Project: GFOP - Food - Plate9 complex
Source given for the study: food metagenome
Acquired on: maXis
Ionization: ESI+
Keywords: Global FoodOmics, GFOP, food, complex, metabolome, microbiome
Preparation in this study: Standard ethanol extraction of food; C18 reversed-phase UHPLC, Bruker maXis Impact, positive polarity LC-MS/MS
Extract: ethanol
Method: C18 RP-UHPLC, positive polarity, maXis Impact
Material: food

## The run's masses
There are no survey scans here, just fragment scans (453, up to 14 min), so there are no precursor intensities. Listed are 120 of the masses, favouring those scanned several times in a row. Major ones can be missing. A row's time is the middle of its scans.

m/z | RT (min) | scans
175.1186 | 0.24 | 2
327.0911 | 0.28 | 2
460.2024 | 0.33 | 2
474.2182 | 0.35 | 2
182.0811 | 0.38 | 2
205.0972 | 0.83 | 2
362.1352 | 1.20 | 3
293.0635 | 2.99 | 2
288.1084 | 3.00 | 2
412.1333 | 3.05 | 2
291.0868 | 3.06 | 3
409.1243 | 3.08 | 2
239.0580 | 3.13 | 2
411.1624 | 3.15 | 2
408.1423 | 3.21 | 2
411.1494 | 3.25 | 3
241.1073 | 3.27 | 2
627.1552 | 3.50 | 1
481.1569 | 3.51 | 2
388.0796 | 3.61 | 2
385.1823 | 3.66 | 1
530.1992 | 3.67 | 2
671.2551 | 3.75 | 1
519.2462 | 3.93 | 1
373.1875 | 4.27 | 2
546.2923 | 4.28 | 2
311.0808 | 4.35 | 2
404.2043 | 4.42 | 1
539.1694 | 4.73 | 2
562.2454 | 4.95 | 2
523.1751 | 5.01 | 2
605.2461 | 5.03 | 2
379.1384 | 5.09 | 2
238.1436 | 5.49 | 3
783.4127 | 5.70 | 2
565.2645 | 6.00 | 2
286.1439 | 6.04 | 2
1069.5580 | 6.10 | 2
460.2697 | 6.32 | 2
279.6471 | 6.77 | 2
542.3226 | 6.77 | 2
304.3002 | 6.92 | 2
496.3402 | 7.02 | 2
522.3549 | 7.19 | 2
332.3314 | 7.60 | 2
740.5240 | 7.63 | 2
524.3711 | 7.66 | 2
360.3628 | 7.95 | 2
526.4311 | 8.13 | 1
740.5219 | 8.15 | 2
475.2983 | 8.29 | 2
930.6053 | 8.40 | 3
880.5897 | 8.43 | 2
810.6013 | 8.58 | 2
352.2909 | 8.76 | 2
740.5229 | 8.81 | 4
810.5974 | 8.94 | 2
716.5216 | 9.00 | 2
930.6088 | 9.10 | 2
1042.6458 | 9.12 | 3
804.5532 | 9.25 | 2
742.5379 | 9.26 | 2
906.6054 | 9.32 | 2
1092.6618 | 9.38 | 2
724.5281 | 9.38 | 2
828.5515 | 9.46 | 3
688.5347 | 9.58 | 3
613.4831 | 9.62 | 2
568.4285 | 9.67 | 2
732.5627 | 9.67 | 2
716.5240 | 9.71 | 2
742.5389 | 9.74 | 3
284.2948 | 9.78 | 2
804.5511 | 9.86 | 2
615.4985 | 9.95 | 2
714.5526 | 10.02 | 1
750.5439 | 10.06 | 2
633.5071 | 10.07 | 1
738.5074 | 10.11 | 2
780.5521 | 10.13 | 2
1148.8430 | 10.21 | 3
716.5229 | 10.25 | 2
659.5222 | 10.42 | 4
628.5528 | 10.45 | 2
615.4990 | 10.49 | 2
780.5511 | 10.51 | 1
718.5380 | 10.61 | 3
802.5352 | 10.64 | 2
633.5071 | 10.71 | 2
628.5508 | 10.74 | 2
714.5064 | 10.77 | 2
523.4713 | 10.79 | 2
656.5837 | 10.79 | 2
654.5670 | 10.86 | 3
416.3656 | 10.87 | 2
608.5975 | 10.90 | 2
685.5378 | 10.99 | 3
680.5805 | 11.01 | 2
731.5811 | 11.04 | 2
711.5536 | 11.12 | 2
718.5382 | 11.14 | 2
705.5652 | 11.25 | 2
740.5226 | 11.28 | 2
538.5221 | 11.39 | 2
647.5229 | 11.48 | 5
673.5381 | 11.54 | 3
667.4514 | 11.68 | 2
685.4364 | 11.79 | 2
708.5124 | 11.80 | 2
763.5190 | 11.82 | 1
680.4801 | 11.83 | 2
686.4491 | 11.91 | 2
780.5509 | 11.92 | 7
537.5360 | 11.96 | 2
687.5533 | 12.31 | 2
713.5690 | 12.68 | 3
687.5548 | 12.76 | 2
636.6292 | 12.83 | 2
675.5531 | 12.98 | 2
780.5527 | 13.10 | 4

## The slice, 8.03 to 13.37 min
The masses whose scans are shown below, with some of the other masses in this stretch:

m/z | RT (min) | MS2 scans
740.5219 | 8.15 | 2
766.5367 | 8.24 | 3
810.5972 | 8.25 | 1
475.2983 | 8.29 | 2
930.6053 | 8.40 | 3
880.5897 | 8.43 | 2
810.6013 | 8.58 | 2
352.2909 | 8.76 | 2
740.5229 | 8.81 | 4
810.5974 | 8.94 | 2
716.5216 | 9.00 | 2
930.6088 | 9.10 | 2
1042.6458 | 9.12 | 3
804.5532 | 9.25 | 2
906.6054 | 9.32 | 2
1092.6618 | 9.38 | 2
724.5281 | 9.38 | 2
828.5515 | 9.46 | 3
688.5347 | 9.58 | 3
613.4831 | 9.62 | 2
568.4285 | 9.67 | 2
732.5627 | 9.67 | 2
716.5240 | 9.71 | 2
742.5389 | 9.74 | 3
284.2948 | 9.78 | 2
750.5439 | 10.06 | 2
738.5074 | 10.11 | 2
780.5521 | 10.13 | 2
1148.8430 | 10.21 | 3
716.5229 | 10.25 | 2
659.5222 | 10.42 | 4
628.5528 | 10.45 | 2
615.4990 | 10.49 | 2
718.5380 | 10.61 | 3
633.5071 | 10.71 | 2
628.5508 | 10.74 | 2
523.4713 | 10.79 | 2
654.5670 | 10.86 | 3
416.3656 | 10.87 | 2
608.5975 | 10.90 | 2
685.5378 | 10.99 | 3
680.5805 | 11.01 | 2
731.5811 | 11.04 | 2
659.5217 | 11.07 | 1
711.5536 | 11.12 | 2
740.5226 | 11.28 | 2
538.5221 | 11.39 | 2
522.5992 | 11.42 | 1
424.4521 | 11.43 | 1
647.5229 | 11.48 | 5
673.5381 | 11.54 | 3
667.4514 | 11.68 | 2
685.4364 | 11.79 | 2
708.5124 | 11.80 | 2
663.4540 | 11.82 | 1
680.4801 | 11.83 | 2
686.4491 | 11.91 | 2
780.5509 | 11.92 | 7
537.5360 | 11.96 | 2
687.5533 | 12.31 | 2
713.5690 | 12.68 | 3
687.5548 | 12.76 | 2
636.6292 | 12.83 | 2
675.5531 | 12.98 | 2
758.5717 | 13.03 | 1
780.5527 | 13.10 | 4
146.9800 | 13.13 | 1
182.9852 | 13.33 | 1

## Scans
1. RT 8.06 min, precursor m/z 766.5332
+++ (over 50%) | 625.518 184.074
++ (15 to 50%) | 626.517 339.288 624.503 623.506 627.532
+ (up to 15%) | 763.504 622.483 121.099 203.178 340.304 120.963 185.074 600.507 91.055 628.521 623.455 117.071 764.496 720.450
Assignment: Ion formula C43H77NO8P+; adduct and structure open. Confidence 0.99. Likely class: Glycerophospholipids.
Fragment ions: 91.055 = C7H7+; 184.074 = C5H15NO4P+; 203.178 = C15H23+; 339.288 = C21H39O3+; 600.507 = C35H71NO4P+; 622.483 = C40H64NO4+; 623.455 = C40H64O3P+; 625.518 = C41H69O4+; 627.532 = C41H71O4+

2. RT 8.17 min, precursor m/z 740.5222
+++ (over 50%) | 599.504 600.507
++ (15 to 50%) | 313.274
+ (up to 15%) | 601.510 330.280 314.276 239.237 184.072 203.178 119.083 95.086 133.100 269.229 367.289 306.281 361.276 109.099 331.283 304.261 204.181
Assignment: Ion formula C41H75NO8P+; adduct and structure open. Confidence 1.00. Likely class: Glycerophospholipids.
Fragment ions: 239.237 = C16H31O+; 313.274 = C19H37O3+; 599.504 = C39H67O4+; 600.507 = C35H71NO4P+

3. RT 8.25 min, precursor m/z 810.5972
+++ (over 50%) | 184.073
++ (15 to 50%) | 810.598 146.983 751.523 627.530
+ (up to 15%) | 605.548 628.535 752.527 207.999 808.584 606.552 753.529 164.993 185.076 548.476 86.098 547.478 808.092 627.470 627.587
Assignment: Ion formula C44H86NNaO8P+; adduct and structure open. Confidence 0.95. Likely class: Glycerophospholipids.
Fragment ions: 751.523 = C41H77NaO8P+ (C3H9N lost); 810.598 = C44H86NNaO8P+ precursor

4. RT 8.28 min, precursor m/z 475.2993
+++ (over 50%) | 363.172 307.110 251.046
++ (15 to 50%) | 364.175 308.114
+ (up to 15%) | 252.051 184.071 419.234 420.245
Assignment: Likely formula C28H43O4P ([M+H]+, ion C28H44O4P+). Confidence 0.90. Likely class: Organic phosphoric acids and derivatives.
Fragment ions: 251.046 = C12H12O4P+; 307.110 = C16H20O4P+; 363.172 = C20H28O4P+; 419.234 = C24H36O4P+ (C4H8 lost)

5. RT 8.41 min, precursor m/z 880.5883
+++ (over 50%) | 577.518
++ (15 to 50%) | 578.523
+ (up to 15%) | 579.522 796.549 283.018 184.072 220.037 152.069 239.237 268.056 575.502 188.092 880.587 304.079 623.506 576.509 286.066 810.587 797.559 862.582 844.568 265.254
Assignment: Likely formula C45H86NO13P ([M+H]+, ion C45H87NO13P+). Confidence 0.99. Likely class: Glycerophospholipids.
Fragment ions: 152.069 = C8H10NO2+; 184.072 = C5H15NO4P+; 188.092 = C8H14NO4+; 220.037 = C7H11NO5P+; 239.237 = C16H31O+; 575.502 = C37H67O4+; 577.518 = C37H69O4+; 796.549 = C44H79NO9P+; 880.587 = C45H87NO13P+ precursor

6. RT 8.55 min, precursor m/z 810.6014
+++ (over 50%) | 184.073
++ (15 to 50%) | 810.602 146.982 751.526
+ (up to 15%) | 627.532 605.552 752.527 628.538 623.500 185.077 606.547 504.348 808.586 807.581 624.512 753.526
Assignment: Ion formula C44H86NNaO8P+; adduct and structure open. Confidence 0.95. Likely class: Glycerophospholipids.
Fragment ions: 146.982 = C2H5NaO4P+; 751.526 = C41H77NaO8P+ (C3H9N lost); 810.602 = C44H86NNaO8P+ precursor

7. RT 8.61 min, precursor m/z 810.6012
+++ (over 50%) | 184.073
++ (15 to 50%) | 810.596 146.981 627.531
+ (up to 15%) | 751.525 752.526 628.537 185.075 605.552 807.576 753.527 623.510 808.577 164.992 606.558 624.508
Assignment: Ion formula C44H86NNaO8P+; adduct and structure open. Confidence 0.95. Likely class: Glycerophospholipids.
Fragment ions: 146.981 = C2H5NaO4P+; 751.525 = C41H77NaO8P+ (C3H9N lost); 810.596 = C44H86NNaO8P+ precursor

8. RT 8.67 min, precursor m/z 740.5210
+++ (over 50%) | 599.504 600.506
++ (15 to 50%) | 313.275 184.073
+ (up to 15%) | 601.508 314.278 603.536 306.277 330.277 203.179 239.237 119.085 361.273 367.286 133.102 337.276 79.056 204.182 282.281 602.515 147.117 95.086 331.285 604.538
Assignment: Ion formula C41H75NO8P+; adduct and structure open. Confidence 1.00. Likely class: Glycerophospholipids.
Fragment ions: 119.085 = C9H11+; 184.073 = C5H15NO4P+; 203.179 = C15H23+; 239.237 = C16H31O+; 306.277 = C20H36NO+; 313.275 = C19H37O3+; 330.277 = C22H36NO+; 361.273 = C23H37O3+; 599.504 = C39H67O4+; 600.506 = C35H71NO4P+; 603.536 = C39H71O4+

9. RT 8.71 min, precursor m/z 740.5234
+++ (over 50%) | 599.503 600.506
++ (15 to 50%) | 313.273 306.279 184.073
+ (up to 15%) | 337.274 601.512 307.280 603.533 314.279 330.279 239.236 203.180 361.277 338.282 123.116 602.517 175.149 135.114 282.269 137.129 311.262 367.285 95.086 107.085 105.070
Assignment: Ion formula C41H75NO8P+; adduct and structure open. Confidence 1.00. Likely class: Glycerophospholipids.
Fragment ions: 184.073 = C5H15NO4P+; 203.180 = C15H23+; 239.236 = C16H31O+; 306.279 = C20H36NO+; 313.273 = C19H37O3+; 330.279 = C22H36NO+; 337.274 = C21H37O3+; 599.503 = C39H67O4+; 603.533 = C39H71O4+

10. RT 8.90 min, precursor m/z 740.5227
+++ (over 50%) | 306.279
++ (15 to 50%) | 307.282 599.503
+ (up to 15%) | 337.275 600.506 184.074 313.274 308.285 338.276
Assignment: Ion formula C41H75NO8P+; adduct and structure open. Confidence 1.00. Likely class: Glycerophospholipids.
Fragment ions: 306.279 = C20H36NO+; 313.274 = C19H37O3+; 337.275 = C21H37O3+; 599.503 = C39H67O4+

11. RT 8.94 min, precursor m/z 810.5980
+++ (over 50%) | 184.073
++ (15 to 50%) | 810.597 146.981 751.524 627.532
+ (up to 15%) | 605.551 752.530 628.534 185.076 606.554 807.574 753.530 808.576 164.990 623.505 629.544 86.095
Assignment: Ion formula C44H86NNaO8P+; adduct and structure open. Confidence 0.95. Likely class: Glycerophospholipids.
Fragment ions: 146.981 = C2H5NaO4P+; 605.551 = C39H73O4+; 751.524 = C41H77NaO8P+ (C3H9N lost); 810.597 = C44H86NNaO8P+ precursor

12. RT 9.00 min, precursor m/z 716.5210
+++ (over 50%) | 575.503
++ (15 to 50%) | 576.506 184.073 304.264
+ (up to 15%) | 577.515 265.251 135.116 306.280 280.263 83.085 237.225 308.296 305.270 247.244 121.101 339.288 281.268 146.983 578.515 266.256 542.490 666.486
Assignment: Ion formula C39H75NO8P+; adduct and structure open. Confidence 1.00. Likely class: Glycerophospholipids.
Fragment ions: 135.116 = C10H15+; 184.073 = C5H15NO4P+; 265.251 = C18H33O+; 304.264 = C20H34NO+; 575.503 = C37H67O4+; 577.515 = C37H69O4+

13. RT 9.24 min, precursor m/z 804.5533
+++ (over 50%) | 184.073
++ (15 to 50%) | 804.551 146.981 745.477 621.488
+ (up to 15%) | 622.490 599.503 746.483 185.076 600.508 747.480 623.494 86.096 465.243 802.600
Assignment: Lipid PC 38:7 (C46H78NO8P, [M+H]+); chains and positions are not fixed. Confidence 0.94.
Fragment ions: 184.073 = C5H15NO4P+; 599.503 = C39H67O4+; 621.488 = C41H65O4+; 745.477 = C43H70O8P+ (C3H9N lost); 804.551 = C46H79NO8P+ precursor

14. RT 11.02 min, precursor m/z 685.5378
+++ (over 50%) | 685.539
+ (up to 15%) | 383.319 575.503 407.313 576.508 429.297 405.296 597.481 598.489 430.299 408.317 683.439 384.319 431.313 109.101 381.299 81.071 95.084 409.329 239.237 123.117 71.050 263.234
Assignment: Ion formula C41H74NaO6+; adduct and structure open. Confidence 0.99. Likely class: Glycerolipids.
Fragment ions: 109.101 = C8H13+; 123.117 = C9H15+; 239.237 = C16H31O+; 263.234 = C16H32NaO+; 381.299 = C23H41O4+; 405.296 = C23H42NaO4+; 429.297 = C25H42NaO4+; 597.481 = C37H66NaO4+ (C4H8O2 lost); 598.489 = C37H67NaO4+•; 685.539 = C41H74NaO6+ precursor

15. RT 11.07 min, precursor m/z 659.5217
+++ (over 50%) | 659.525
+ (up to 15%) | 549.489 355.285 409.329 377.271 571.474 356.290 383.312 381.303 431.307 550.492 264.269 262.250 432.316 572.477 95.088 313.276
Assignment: Ion formula C39H72NaO6+; adduct and structure open. A better scan would help confirm this.

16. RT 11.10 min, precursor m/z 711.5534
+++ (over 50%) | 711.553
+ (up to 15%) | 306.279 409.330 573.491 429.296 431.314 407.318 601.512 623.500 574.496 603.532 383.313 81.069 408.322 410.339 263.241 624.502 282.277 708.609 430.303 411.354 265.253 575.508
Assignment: Best ion formula, uncertain: C43H76NaO6+. Confidence 0.89. Likely class: Glycerolipids. A better scan would help confirm this.
Fragment ions: 81.069 = C6H9+; 265.253 = C18H33O+; 429.296 = C25H42NaO4+; 430.303 = C25H43NaO4+•; 601.512 = C37H70NaO4+; 711.553 = C43H76NaO6+ precursor

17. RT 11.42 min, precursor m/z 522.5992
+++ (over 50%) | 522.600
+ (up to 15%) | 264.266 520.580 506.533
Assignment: Likely inorganic or metal-containing ion. Confidence 0.80.

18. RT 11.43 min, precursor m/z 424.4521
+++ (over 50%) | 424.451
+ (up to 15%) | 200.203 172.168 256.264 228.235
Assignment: Ion formula C28H58NO+; adduct and structure open. A better scan would help confirm this.

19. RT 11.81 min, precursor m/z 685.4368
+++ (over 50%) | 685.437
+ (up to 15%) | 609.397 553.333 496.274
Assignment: Best ion formula, uncertain: C42H63NaO4P+. Another ion of the same compound would help confirm this.

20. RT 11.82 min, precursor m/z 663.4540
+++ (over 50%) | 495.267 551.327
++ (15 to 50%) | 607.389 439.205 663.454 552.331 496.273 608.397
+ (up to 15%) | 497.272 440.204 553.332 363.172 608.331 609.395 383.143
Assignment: [M+H]+ of Tris(2,4-di-tert-butylphenyl)phosphate (C42H63O4P); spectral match. CC(C)(C)c1ccc(OP(=O)(Oc2ccc(C(C)(C)C)cc2C(C)(C)C)Oc2ccc(C(C)(C)C)cc2C(C)(C)C)c(C(C)(C)C)c1. Class: Organic acids and derivatives / Organic phosphoric acids and derivatives.
Fragment ions: 495.267 = C30H40O4P+; 496.273 = C30H41O4P+•; 551.327 = C34H48O4P+; 607.389 = C38H56O4P+ (C4H8 lost); 608.397 = C38H57O4P+•; 663.454 = C42H64O4P+ precursor

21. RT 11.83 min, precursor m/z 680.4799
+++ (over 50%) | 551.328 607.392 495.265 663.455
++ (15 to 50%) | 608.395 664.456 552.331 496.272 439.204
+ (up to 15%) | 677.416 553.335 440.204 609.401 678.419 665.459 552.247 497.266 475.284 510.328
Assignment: Appears at about the same time as scan 20, and together they fit one molecule, C42H63O4P, as [M+H]+ there and [M+NH4]+ here. Likely Tris(2,4-di-tert-butylphenyl)phosphate, CC(C)(C)c1ccc(OP(=O)(Oc2ccc(C(C)(C)C)cc2C(C)(C)C)Oc2ccc(C(C)(C)C)cc2C(C)(C)C)c(C(C)(C)C)c1 (C42H63O4P, [M+NH4]+). Confidence 0.80. Likely class: Organic phosphoric acids and derivatives.
Possible structures for C42H63O4P [M+NH4]+ (probability): 0.80 Tris(2,4-di-tert-butylphenyl)phosphate, CC(C)(C)c1ccc(OP(=O)(Oc2ccc(C(C)(C)C)cc2C(C)(C)C)Oc2ccc(C(C)(C)C)cc2C(C)(C)C)c(C(C)(C)C)c1; 0.20 not listed
Fragment ions: 439.204 = C26H32O4P+; 495.265 = C30H40O4P+; 496.272 = C30H41O4P+•; 551.328 = C34H48O4P+; 607.392 = C38H56O4P+ (C4H11N lost); 608.395 = C38H57O4P+•; 663.455 = C42H64O4P+ (NH3 lost); 664.456 = C42H65O4P+•

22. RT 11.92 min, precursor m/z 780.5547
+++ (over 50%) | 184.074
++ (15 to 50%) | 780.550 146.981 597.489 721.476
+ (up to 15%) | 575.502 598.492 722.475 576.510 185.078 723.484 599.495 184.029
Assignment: Best ion formula, uncertain: C42H80NNaO8P+. Confidence 0.62. Likely class: Glycerophospholipids.
Fragment ions: 146.981 = C2H5NaO4P+; 597.489 = C39H65O4+; 721.476 = C39H71NaO8P+ (C3H9N lost); 722.475 = C38H70NNaO8P+ (C4H10 lost); 780.550 = C42H80NNaO8P+ precursor

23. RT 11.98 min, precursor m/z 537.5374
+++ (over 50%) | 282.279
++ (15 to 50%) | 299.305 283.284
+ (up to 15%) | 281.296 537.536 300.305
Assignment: [M+H]+ of C34H68N2O2; a weak lead is N-[2-(hexadecanoylamino)ethyl]hexadecanamide, CCCCCCCCCCCCCCCC(=O)NCCNC(=O)CCCCCCCCCCCCCCC or something close to it. Confidence 0.68. Likely class: Fatty Acyls.
Fragment ions: 281.296 = C18H37N2+; 282.279 = C18H36NO+; 299.305 = C18H39N2O+; 537.536 = C34H69N2O2+ precursor

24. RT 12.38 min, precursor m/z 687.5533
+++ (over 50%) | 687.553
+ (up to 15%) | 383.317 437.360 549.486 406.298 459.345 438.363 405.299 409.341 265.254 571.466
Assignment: Best ion formula, uncertain: C41H76NaO6+. Confidence 0.88. Likely class: Glycerolipids. A better scan would help confirm this.
Fragment ions: 405.299 = C25H41O4+; 409.341 = C27H46NaO+; 459.345 = C27H48NaO4+; 571.466 = C35H64NaO4+; 687.553 = C41H76NaO6+ precursor

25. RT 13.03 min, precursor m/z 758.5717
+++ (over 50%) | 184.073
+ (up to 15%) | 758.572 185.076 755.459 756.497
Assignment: Fragments are those of a phosphatidylcholine. Mass fits PC 34:2, C42H80NO8P, as [M+H]+.
Fragment ions: 184.073 = C5H15NO4P+; 758.572 = C42H81NO8P+ precursor

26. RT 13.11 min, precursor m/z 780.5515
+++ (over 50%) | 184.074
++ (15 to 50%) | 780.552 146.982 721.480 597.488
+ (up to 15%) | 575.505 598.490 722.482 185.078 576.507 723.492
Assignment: Appears at about the same time as scan 25, and the two masses fit one molecule, C42H80NO8P, as [M+H]+ there and [M+Na]+ here. That would make the ion C42H80NNaO8P+.
Fragment ions: 146.982 = C2H5NaO4P+; 597.488 = C39H65O4+; 721.480 = C39H71NaO8P+ (C3H9N lost); 780.552 = C42H80NNaO8P+ precursor

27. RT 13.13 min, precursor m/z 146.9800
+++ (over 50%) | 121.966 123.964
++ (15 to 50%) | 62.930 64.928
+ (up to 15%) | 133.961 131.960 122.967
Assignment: Likely inorganic or metal-containing ion. Confidence 0.80.

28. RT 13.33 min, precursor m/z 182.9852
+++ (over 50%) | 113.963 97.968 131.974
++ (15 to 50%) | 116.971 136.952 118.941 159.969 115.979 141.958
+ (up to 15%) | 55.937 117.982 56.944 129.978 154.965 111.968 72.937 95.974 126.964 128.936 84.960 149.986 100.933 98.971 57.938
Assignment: Likely inorganic or metal-containing ion. Confidence 0.80.

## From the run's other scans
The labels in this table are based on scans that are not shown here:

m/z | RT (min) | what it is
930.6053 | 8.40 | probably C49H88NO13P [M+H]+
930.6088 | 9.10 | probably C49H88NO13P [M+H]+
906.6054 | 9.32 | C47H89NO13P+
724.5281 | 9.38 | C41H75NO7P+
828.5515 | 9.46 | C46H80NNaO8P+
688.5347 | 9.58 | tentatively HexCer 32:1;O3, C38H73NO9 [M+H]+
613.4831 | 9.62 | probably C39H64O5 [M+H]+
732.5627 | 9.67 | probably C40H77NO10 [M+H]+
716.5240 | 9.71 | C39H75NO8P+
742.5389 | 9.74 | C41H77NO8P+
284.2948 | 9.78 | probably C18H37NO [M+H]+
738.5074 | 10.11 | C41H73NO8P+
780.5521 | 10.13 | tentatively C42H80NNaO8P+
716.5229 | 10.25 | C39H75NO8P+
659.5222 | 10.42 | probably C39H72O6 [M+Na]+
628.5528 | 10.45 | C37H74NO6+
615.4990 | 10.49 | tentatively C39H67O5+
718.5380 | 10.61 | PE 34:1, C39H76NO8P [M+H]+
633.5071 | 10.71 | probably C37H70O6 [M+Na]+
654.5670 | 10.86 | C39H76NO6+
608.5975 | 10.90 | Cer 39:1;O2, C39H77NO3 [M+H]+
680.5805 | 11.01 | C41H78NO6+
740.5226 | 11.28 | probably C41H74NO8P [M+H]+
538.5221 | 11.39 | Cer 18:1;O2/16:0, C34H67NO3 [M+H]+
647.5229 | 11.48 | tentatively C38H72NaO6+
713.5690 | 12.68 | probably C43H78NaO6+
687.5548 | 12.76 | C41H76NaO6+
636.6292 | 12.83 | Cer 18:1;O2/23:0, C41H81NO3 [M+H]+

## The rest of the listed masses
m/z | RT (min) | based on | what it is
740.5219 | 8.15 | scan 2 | C41H75NO8P+
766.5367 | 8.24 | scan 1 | C43H77NO8P+
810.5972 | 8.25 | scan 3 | C44H86NNaO8P+
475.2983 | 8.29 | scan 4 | probably C28H43O4P [M+H]+
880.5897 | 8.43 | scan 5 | probably C45H86NO13P [M+H]+
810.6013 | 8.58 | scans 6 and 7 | C44H86NNaO8P+
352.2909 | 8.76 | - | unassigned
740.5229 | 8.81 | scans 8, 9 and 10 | C41H75NO8P+
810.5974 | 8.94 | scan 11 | C44H86NNaO8P+
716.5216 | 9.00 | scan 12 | C39H75NO8P+
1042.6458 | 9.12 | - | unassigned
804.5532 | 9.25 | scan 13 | PC 38:7, C46H78NO8P [M+H]+
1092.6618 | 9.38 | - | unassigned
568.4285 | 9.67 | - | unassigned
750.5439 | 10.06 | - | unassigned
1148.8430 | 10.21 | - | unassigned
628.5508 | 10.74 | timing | probably [M+NH4]+ of the molecule that gives 633.5071 (C37H70O6)
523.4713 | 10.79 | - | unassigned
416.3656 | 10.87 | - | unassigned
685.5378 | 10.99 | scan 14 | C41H74NaO6+
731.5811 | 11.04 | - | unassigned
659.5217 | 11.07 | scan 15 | probably C39H72NaO6+
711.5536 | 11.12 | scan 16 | tentatively C43H76NaO6+
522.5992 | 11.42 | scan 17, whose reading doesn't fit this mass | unassigned
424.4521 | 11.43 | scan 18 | probably C28H58NO+
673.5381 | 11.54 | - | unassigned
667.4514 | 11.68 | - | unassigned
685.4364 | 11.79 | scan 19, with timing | probably [M+Na]+ of the molecule that gives 663.4540 (putatively Tris(2,4-di-tert-butylphenyl)phosphate), usually a lab contaminant
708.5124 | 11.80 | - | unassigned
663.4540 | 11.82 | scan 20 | putatively Tris(2,4-di-tert-butylphenyl)phosphate, C42H63O4P [M+H]+, usually a lab contaminant
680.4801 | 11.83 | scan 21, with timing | probably [M+NH4]+ of the molecule that gives 663.4540 (putatively Tris(2,4-di-tert-butylphenyl)phosphate), usually a lab contaminant
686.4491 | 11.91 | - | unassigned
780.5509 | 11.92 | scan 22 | tentatively C42H80NNaO8P+
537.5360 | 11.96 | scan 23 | tentatively N-[2-(hexadecanoylamino)ethyl]hexadecanamide or an isomer, C34H68N2O2 [M+H]+, usually a lab contaminant
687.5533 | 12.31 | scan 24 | tentatively C41H76NaO6+
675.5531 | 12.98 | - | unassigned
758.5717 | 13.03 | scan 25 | PC 34:2, C42H80NO8P [M+H]+
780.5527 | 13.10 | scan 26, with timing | probably [M+Na]+ of the molecule that gives 758.5717 (PC 34:2)
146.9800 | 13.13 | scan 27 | probably an inorganic or metal-containing ion
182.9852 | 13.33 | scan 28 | probably an inorganic or metal-containing ion

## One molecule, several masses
- At 10.71 min, 2 masses probably come from one molecule, C37H70O6: 633.5071 [M+Na]+ and 628.5508 [M+NH4]+.
- At 11.82 min, 3 masses probably come from one molecule, putatively Tris(2,4-di-tert-butylphenyl)phosphate (C42H63O4P), usually a lab contaminant: 663.4540 [M+H]+, 685.4364 [M+Na]+ and 680.4801 [M+NH4]+.
- At 13.03 min, 2 masses probably come from one molecule, PC 34:2 (C42H80NO8P): 758.5717 [M+H]+ and 780.5527 [M+Na]+.